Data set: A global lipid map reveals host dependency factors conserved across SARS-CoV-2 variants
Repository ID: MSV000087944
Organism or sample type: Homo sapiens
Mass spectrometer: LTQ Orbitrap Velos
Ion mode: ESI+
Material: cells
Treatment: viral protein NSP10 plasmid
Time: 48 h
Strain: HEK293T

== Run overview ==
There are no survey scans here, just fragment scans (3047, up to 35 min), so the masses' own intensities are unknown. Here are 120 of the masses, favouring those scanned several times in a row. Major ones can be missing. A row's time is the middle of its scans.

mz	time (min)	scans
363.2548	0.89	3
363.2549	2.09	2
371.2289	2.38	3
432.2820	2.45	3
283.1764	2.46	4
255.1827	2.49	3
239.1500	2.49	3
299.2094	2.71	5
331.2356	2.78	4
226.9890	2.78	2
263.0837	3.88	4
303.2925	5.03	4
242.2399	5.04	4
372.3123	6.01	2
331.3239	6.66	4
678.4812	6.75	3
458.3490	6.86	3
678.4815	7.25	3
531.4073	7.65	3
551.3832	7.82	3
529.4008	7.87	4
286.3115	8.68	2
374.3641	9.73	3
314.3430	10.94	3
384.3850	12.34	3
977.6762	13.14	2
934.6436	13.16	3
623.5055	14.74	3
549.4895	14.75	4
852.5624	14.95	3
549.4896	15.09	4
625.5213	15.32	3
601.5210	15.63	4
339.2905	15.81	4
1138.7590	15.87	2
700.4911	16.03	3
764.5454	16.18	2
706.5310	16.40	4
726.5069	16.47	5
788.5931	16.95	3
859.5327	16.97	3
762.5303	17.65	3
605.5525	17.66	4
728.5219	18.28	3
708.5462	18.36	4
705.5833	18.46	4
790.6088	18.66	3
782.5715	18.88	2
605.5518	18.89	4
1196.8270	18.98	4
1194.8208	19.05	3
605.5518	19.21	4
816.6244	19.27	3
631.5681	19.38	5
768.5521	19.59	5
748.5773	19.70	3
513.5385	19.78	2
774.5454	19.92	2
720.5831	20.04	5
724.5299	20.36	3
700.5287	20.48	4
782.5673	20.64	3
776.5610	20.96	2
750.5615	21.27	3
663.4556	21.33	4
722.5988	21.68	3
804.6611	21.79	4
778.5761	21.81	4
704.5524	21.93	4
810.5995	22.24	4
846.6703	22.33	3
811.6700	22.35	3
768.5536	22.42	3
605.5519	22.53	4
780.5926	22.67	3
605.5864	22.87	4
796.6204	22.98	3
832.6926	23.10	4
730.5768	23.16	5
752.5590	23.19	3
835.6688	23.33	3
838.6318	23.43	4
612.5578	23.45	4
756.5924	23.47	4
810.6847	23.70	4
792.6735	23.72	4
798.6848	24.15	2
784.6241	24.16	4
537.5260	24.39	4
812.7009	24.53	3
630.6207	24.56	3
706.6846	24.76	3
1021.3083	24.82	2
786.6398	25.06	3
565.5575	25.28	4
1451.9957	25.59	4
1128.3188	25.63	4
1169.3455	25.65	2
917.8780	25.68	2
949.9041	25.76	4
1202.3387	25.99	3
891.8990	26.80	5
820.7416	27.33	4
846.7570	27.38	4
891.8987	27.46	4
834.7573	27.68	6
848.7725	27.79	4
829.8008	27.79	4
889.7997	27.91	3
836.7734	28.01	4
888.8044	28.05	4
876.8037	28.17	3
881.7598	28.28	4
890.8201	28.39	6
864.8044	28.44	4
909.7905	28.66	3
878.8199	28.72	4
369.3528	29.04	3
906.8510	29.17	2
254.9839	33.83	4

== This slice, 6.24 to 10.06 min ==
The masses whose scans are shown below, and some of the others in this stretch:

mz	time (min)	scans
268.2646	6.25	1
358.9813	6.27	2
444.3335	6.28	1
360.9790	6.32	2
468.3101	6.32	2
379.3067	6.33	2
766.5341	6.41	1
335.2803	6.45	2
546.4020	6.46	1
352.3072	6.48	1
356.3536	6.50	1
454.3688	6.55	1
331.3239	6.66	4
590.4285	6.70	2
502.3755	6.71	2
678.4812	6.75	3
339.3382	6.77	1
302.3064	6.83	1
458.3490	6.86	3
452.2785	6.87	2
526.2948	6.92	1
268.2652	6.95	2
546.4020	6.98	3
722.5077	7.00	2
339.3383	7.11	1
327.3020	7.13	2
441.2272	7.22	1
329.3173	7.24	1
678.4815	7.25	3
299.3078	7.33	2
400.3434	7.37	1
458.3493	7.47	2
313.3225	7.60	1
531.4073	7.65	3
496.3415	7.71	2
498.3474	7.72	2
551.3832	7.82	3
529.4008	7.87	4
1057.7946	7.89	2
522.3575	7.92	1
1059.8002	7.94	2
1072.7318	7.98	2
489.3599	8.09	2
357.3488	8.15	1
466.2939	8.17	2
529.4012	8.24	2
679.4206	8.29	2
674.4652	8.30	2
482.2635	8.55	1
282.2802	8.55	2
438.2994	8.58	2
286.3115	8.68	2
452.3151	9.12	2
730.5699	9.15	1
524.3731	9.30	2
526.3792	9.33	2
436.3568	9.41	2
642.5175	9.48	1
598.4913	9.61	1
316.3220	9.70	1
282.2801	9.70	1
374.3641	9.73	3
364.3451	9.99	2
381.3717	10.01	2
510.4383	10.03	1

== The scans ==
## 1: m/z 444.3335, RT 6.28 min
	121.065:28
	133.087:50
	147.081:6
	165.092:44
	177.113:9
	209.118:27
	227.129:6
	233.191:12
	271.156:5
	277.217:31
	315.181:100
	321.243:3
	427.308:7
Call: Composition C24H46NO6+; not identified further.
Annotated peaks: 427.308 = C24H43O6+ (NH3 lost); 315.181 = C16H27O6+ (C8H19N lost); 271.156 = C14H23O5+ (C10H23NO lost); 233.191 = C16H25O+; 227.129 = C12H19O4+; 209.118 = C12H17O3+; 165.092 = C10H13O2+; 147.081 = C10H11O+; 121.065 = C8H9O+

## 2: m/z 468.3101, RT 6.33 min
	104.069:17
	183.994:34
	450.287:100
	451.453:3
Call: Composition C22H47NO7P+; not identified further. This scan alone may not settle the call. Some main peaks are unassigned, so the spectrum may be mixed.

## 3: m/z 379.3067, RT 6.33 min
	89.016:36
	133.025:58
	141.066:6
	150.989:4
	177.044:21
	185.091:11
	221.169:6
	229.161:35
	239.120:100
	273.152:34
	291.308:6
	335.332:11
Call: Composition C20H43O6+; not identified further. This scan alone may not settle the call. Some main peaks are unassigned, so the spectrum may be mixed.

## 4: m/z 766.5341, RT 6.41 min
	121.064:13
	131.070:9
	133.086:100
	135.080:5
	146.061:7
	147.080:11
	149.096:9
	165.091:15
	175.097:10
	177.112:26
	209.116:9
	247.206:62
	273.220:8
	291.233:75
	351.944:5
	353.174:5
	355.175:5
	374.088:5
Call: [M+NH4]+ of C39H72O13; a weak lead is CCCCCCCCCc1ccc(OCCOCCOCCOCCOCCOCCOCCOCCOCCOCCOCCOCCO)cc1 or something close to it.
Annotated peaks: 355.175 = C18H27O7+; 291.233 = C19H31O2+; 247.206 = C17H27O+; 177.112 = C8H17O4+; 175.097 = C8H15O4+; 165.091 = C10H13O2+; 149.096 = C10H13O+; 147.080 = C10H11O+; 133.086 = C6H13O3+; 131.070 = C6H11O3+; 121.064 = C8H9O+
Ranked candidates for C39H72O13 [M+NH4]+: CCCCCCCCCc1ccc(OCCOCCOCCOCCOCCOCCOCCOCCOCCOCCOCCOCCO)cc1 36%; CCC(C)CCC(CC)c1ccc(OCCOCCOCCOCCOCCOCCOCCOCCOCCOCCOCCOCCO)cc1 4%; CCCCCCC(C)(C)c1ccc(OCCOCCOCCOCCOCCOCCOCCOCCOCCOCCOCCOCCO)cc1 3%; something else 57%

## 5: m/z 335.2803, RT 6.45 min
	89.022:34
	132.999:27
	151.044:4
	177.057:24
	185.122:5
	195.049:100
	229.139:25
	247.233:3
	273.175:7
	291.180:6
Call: Composition C18H39O5+; not identified further. This scan alone may not settle the call. Some main peaks are unassigned, so the spectrum may be mixed.

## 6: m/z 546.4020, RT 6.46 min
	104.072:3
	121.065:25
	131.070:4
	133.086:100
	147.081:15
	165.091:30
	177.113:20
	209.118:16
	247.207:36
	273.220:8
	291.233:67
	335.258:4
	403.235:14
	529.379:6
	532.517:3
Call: [M+NH4]+ of C29H52O8; a weak lead is CCCCCCCCCc1ccc(OCCOCCOCCOCCOCCOCCOCCO)cc1 or something close to it.
Annotated peaks: 403.235 = C20H35O8+ (C9H21N lost); 291.233 = C19H31O2+; 247.207 = C17H27O+; 209.118 = C12H17O3+; 165.091 = C10H13O2+; 147.081 = C10H11O+; 131.070 = C6H11O3+; 121.065 = C8H9O+
Ranked candidates for C29H52O8 [M+NH4]+: CCCCCCCCCc1ccc(OCCOCCOCCOCCOCCOCCOCCO)cc1 21%; CCCCCCC(C)(C)c1ccc(OCCOCCOCCOCCOCCOCCOCCO)cc1 17%; something else 62%

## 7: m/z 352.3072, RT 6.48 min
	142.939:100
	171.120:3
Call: Ion formula probably C18H42NO5+. This ion alone may not settle the call. Some main peaks are unassigned, so the spectrum may be mixed.

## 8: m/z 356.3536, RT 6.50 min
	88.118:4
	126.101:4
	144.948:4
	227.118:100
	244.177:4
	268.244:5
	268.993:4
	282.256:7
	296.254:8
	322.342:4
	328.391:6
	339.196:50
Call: Ion formula probably C22H46NO2+. Some main peaks are unassigned, so the spectrum may be mixed.

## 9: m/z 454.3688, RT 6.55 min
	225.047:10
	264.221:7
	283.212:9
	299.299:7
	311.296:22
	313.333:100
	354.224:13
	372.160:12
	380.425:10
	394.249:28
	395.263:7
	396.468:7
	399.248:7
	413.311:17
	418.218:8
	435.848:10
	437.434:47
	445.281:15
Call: Ion formula probably C30H48NO2+. This scan alone may not settle the call. Some main peaks are unassigned, so the spectrum may be mixed.

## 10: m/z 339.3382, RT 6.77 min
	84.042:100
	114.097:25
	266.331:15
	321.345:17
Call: Composition C21H43N2O+; not identified further. This scan alone may not settle the call. Some main peaks are unassigned, so the spectrum may be mixed.

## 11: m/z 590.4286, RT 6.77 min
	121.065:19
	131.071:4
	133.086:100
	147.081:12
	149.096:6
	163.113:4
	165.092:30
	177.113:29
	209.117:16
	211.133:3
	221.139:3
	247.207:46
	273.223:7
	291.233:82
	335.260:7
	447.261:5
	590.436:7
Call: [M+NH4]+ of C31H56O9; a weak lead is CCCCCCCCCc1ccc(OCCOCCOCCOCCOCCOCCOCCOCCO)cc1 or something close to it.
Annotated peaks: 447.261 = C22H39O9+ (C9H21N lost); 291.233 = C19H31O2+; 273.223 = C19H29O+; 247.207 = C17H27O+; 209.117 = C12H17O3+; 165.092 = C10H13O2+; 149.096 = C10H13O+; 147.081 = C10H11O+; 121.065 = C8H9O+
Ranked candidates for C31H56O9 [M+NH4]+: CCCCCCCCCc1ccc(OCCOCCOCCOCCOCCOCCOCCOCCO)cc1 30%; CCC(C)CCC(CC)c1ccc(OCCOCCOCCOCCOCCOCCOCCOCCO)cc1 4%; CCCCCCC(C)(C)c1ccc(OCCOCCOCCOCCOCCOCCOCCOCCO)cc1 4%; CCCCC(CCCC)c1ccc(OCCOCCOCCOCCOCCOCCOCCOCCO)cc1 3%; something else 59%

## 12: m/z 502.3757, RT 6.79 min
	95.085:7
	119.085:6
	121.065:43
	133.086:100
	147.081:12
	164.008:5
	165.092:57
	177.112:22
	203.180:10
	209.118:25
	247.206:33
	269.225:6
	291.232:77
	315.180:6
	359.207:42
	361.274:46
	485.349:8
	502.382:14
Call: [M+NH4]+ of C27H48O7; a weak lead is CCCCCCCCCc1ccc(OCCOCCOCCOCCOCCOCCO)cc1 or something close to it.
Annotated peaks: 485.349 = C27H49O7+ (NH3 lost); 359.207 = C18H31O7+ (C9H21N lost); 247.206 = C17H27O+; 209.118 = C12H17O3+; 203.180 = C15H23+; 165.092 = C10H13O2+; 147.081 = C10H11O+; 121.065 = C8H9O+; 119.085 = C9H11+; 95.085 = C7H11+
Ranked candidates for C27H48O7 [M+NH4]+: CCCCCCCCCc1ccc(OCCOCCOCCOCCOCCOCCO)cc1 21%; CCCCCCC(C)(C)c1ccc(OCCOCCOCCOCCOCCOCCO)cc1 9%; something else 70%

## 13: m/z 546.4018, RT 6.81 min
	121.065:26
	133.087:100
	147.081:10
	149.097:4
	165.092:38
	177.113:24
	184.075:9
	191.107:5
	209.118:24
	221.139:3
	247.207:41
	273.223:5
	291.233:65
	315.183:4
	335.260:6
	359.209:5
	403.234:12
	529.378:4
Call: [M+NH4]+ of C29H52O8; a weak lead is CCCCCCCCCc1ccc(OCCOCCOCCOCCOCCOCCOCCO)cc1 or something close to it.
Annotated peaks: 403.234 = C20H35O8+ (C9H21N lost); 359.209 = C18H31O7+ (C11H25NO lost); 291.233 = C19H31O2+; 247.207 = C17H27O+; 209.118 = C12H17O3+; 191.107 = C12H15O2+; 165.092 = C10H13O2+; 149.097 = C10H13O+; 147.081 = C10H11O+; 121.065 = C8H9O+
Ranked candidates for C29H52O8 [M+NH4]+: CCCCCCCCCc1ccc(OCCOCCOCCOCCOCCOCCOCCO)cc1 21%; CCCCCCC(C)(C)c1ccc(OCCOCCOCCOCCOCCOCCOCCO)cc1 17%; something else 62%

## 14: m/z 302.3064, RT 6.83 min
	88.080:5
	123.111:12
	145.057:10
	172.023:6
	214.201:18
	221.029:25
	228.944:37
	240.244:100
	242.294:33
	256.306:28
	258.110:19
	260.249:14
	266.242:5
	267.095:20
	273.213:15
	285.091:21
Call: Composition C18H40NO2+; not identified further. Some main peaks are unassigned, so the spectrum may be mixed.

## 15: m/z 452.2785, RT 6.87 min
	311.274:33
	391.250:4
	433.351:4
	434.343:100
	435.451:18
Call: Composition C21H43NO7P+; not identified further. This scan alone may not settle the call. Some main peaks are unassigned, so the spectrum may be mixed.

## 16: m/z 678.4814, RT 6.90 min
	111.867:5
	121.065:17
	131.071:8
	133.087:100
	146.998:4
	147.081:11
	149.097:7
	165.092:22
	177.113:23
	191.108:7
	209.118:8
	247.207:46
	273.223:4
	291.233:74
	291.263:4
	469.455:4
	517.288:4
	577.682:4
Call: [M+NH4]+ of C35H64O11; a weak lead is CCCCCCCCCc1ccc(OCCOCCOCCOCCOCCOCCOCCOCCOCCOCCO)cc1 or something close to it.
Annotated peaks: 291.233 = C19H31O2+; 247.207 = C17H27O+; 209.118 = C12H17O3+; 191.108 = C12H15O2+; 177.113 = C8H17O4+; 165.092 = C10H13O2+; 149.097 = C10H13O+; 147.081 = C10H11O+; 133.087 = C6H13O3+; 131.071 = C6H11O3+; 121.065 = C8H9O+
Ranked candidates for C35H64O11 [M+NH4]+: CCCCCCCCCc1ccc(OCCOCCOCCOCCOCCOCCOCCOCCOCCOCCO)cc1 34%; CC(C)CC(C)CC(C)c1ccc(OCCOCCOCCOCCOCCOCCOCCOCCOCCOCCO)cc1 6%; CCC(C)CCC(CC)c1ccc(OCCOCCOCCOCCOCCOCCOCCOCCOCCOCCO)cc1 6%; CCCCCCC(C)(C)c1ccc(OCCOCCOCCOCCOCCOCCOCCOCCOCCOCCO)cc1 4%; CC(C)CCCCCCc1ccc(OCCOCCOCCOCCOCCOCCOCCOCCOCCOCCO)cc1 3%; something else 47%

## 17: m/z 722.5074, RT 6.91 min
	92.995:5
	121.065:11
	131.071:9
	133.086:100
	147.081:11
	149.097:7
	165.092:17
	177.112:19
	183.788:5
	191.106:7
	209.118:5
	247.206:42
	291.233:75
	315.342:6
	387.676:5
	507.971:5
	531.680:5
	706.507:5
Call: [M+NH4]+ of C37H68O12; a weak lead is CCCCCCCCCc1ccc(OCCOCCOCCOCCOCCOCCOCCOCCOCCOCCOCCO)cc1 or something close to it.
Annotated peaks: 291.233 = C19H31O2+; 247.206 = C17H27O+; 209.118 = C12H17O3+; 191.106 = C12H15O2+; 177.112 = C8H17O4+; 165.092 = C10H13O2+; 149.097 = C10H13O+; 147.081 = C10H11O+; 133.086 = C6H13O3+; 131.071 = C6H11O3+; 121.065 = C8H9O+
Ranked candidates for C37H68O12 [M+NH4]+: CCCCCCCCCc1ccc(OCCOCCOCCOCCOCCOCCOCCOCCOCCOCCOCCO)cc1 39%; CCCCCCC(C)(C)c1ccc(OCCOCCOCCOCCOCCOCCOCCOCCOCCOCCOCCO)cc1 5%; CCC(C)CCC(CC)c1ccc(OCCOCCOCCOCCOCCOCCOCCOCCOCCOCCOCCO)cc1 5%; CCCCCC(C)(CC)c1ccc(OCCOCCOCCOCCOCCOCCOCCOCCOCCOCCOCCO)cc1 4%; something else 47%

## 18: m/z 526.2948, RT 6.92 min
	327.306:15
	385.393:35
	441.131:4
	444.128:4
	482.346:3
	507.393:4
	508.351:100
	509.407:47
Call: Composition C27H45NO7P+; not identified further. This scan alone may not settle the call. Some main peaks are unassigned, so the spectrum may be mixed.

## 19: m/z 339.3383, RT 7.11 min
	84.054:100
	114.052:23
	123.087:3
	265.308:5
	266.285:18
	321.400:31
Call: Ion formula probably C21H43N2O+. This scan alone may not settle the call. Some main peaks are unassigned, so the spectrum may be mixed.

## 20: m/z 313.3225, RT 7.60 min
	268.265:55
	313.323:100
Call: Likely formula C19H40N2O ([M+H]+, ion C19H41N2O+).
Annotated peaks: 313.323 = precursor; 268.265 = C17H34NO+ (C2H7N lost)
Ranked candidates for C19H40N2O [M+H]+: N-[3-(dimethylamino)propyl]tetradecanamide, CCCCCCCCCCCCCC(=O)NCCCN(C)C 43%; N-[2-(dimethylamino)ethyl]pentadecanamide, CCCCCCCCCCCCCCC(=O)NCCN(C)C 8%; N-[2-(dimethylamino)ethyl]-N-methyltetradecanamide, CCCCCCCCCCCCCC(=O)N(C)CCN(C)C 6%; N-[3-(dimethylamino)propyl]-2-hexyloctanamide, CCCCCCC(CCCCCC)C(=O)NCCCN(C)C 5%; something else 38%

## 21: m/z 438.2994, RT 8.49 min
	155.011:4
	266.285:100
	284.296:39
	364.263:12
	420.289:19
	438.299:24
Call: Lipid LPE O-16:1 (C21H44NO6P, [M+H]+), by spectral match. Double-bond position and branching are not determined.
Annotated peaks: 438.299 = precursor; 420.289 = C21H43NO5P+ (H2O lost); 364.263 = C18H39NO4P+ (C3H6O2 lost); 284.296 = C18H38NO+ (C3H7O5P lost); 266.285 = C18H36N+ (C3H9O6P lost); 155.011 = C3H8O5P+

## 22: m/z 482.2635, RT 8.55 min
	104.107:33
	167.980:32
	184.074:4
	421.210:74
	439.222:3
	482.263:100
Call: Elutes with scan 21, and the two masses fit one molecule, C21H44NO6P, as [M+H]+ there and [M+2Na-H]+ here. From this scan alone: Candidate ion formulas, none certain: C25H37N3NaO5+ 0.12. Fragments with one fitting formula: 104.107 C5H14NO+. Often a marker: 104.107 (choline); isomers are possible.

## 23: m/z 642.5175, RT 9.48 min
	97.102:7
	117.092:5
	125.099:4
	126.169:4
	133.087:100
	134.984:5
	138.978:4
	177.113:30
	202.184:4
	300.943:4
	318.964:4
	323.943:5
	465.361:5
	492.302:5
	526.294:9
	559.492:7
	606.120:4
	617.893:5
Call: Likely formula C33H68O10 ([M+NH4]+, ion C33H72NO10+). This scan alone may not settle the call.
Annotated peaks: 177.113 = C8H17O4+; 133.087 = C6H13O3+; 117.092 = C6H13O2+; 97.102 = C7H13+
Ranked candidates for C33H68O10 [M+NH4]+: CCCCCCCCCCCCCCCOCCOCCOCCOCCOCCOCCOCCOCCOCCO 35%; something else 65%

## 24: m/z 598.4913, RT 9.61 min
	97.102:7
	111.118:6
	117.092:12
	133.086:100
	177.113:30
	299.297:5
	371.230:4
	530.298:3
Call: Likely formula C31H64O9 ([M+NH4]+, ion C31H68NO9+).
Annotated peaks: 371.230 = C16H35O9+; 117.092 = C6H13O2+; 111.118 = C8H15+; 97.102 = C7H13+
Ranked candidates for C31H64O9 [M+NH4]+: CCCCCCCCCCCCCCCOCCOCCOCCOCCOCCOCCOCCOCCO 48%; CC(C)CCCC(C)CCCC(C)CCOCCOCCOCCOCCOCCOCCOCCOCCO 7%; something else 45%

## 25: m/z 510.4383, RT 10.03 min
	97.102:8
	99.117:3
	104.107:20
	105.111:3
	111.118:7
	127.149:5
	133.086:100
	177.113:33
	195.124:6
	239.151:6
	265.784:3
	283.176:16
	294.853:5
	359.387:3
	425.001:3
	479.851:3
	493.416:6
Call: Composition C27H60NO7+; not identified further. Likely class: Organooxygen compounds.
Annotated peaks: 283.176 = C12H27O7+; 239.151 = C10H23O6+; 195.124 = C8H19O5+; 127.149 = C9H19+; 111.118 = C8H15+; 97.102 = C7H13+

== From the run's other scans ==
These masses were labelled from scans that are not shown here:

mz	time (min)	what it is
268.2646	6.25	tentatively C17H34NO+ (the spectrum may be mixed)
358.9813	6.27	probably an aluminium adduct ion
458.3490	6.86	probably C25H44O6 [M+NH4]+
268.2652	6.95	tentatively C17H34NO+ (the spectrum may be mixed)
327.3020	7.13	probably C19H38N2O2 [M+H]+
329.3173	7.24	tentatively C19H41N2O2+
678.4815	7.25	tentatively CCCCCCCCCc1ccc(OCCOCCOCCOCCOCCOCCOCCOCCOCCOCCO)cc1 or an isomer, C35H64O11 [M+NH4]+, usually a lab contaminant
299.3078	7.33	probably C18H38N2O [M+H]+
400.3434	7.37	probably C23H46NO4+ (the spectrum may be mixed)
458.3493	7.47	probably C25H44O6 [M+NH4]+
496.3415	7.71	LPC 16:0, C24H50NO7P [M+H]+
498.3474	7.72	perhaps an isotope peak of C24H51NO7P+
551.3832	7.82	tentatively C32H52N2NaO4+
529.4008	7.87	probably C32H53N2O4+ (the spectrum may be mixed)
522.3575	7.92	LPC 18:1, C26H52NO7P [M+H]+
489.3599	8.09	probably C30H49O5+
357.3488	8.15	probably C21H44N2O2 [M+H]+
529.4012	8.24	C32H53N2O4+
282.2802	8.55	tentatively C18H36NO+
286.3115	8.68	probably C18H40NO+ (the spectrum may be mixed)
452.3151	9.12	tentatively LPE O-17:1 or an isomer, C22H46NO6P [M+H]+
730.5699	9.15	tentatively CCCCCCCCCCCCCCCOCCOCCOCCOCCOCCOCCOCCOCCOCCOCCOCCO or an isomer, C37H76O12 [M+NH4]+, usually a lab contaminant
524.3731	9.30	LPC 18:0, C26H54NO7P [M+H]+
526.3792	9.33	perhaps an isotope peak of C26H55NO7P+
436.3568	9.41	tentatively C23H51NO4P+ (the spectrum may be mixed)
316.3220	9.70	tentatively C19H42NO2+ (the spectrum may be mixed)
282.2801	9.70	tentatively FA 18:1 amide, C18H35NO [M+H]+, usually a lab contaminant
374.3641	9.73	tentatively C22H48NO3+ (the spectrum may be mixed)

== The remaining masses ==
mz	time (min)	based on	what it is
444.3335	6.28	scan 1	C24H46NO6+, in a PEG-type series, so probably a contaminant
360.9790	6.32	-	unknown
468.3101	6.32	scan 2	probably C22H47NO7P+ (the spectrum may be mixed)
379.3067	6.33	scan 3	probably C20H43O6+ (the spectrum may be mixed)
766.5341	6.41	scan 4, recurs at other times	tentatively CCCCCCCCCc1ccc(OCCOCCOCCOCCOCCOCCOCCOCCOCCOCCOCCOCCO)cc1 or an isomer, C39H72O13 [M+NH4]+, usually a lab contaminant (perhaps background, or a peak's tail)
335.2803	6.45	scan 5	probably C18H39O5+ (the spectrum may be mixed)
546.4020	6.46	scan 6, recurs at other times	tentatively CCCCCCCCCc1ccc(OCCOCCOCCOCCOCCOCCOCCO)cc1 or an isomer, C29H52O8 [M+NH4]+, usually a lab contaminant (perhaps background, or a peak's tail)
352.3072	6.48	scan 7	tentatively C18H42NO5+ (the spectrum may be mixed)
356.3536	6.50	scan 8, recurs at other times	tentatively C22H46NO2+ (the spectrum may be mixed) (perhaps background, or a peak's tail)
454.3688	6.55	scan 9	tentatively C30H48NO2+ (the spectrum may be mixed)
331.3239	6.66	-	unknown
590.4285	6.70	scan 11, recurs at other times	tentatively CCCCCCCCCc1ccc(OCCOCCOCCOCCOCCOCCOCCOCCO)cc1 or an isomer, C31H56O9 [M+NH4]+, usually a lab contaminant (perhaps background, or a peak's tail)
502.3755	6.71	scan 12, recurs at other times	tentatively CCCCCCCCCc1ccc(OCCOCCOCCOCCOCCOCCO)cc1 or an isomer, C27H48O7 [M+NH4]+, usually a lab contaminant (perhaps background, or a peak's tail)
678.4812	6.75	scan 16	tentatively CCCCCCCCCc1ccc(OCCOCCOCCOCCOCCOCCOCCOCCOCCOCCO)cc1 or an isomer, C35H64O11 [M+NH4]+, usually a lab contaminant
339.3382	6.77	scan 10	probably C21H43N2O+ (the spectrum may be mixed)
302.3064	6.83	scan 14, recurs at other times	probably C18H40NO2+ (the spectrum may be mixed) (perhaps background, or a peak's tail)
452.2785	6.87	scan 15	probably C21H43NO7P+ (the spectrum may be mixed)
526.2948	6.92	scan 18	probably C27H45NO7P+ (the spectrum may be mixed)
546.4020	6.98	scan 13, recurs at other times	tentatively CCCCCCCCCc1ccc(OCCOCCOCCOCCOCCOCCOCCO)cc1 or an isomer, C29H52O8 [M+NH4]+, usually a lab contaminant (perhaps background, or a peak's tail)
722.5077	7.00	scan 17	tentatively CCCCCCCCCc1ccc(OCCOCCOCCOCCOCCOCCOCCOCCOCCOCCOCCO)cc1 or an isomer, C37H68O12 [M+NH4]+, usually a lab contaminant
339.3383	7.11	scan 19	tentatively C21H43N2O+ (the spectrum may be mixed)
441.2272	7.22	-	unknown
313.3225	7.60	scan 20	probably C19H40N2O [M+H]+
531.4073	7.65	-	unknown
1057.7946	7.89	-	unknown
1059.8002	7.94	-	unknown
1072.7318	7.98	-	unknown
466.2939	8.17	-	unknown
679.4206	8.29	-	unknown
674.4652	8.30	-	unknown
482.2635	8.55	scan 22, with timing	probably [M+2Na-H]+ of the molecule that gives 438.2994 (putatively LPE O-16:1)
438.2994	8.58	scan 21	putatively LPE O-16:1, C21H44NO6P [M+H]+
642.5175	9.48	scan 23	probably C33H68O10 [M+NH4]+
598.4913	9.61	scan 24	probably C31H64O9 [M+NH4]+
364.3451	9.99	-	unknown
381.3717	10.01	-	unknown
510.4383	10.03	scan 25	C27H60NO7+

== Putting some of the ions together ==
- At 8.58 min, 2 masses probably come from one molecule, putatively LPE O-16:1 (C21H44NO6P): 438.2994 [M+H]+ and 482.2635 [M+2Na-H]+.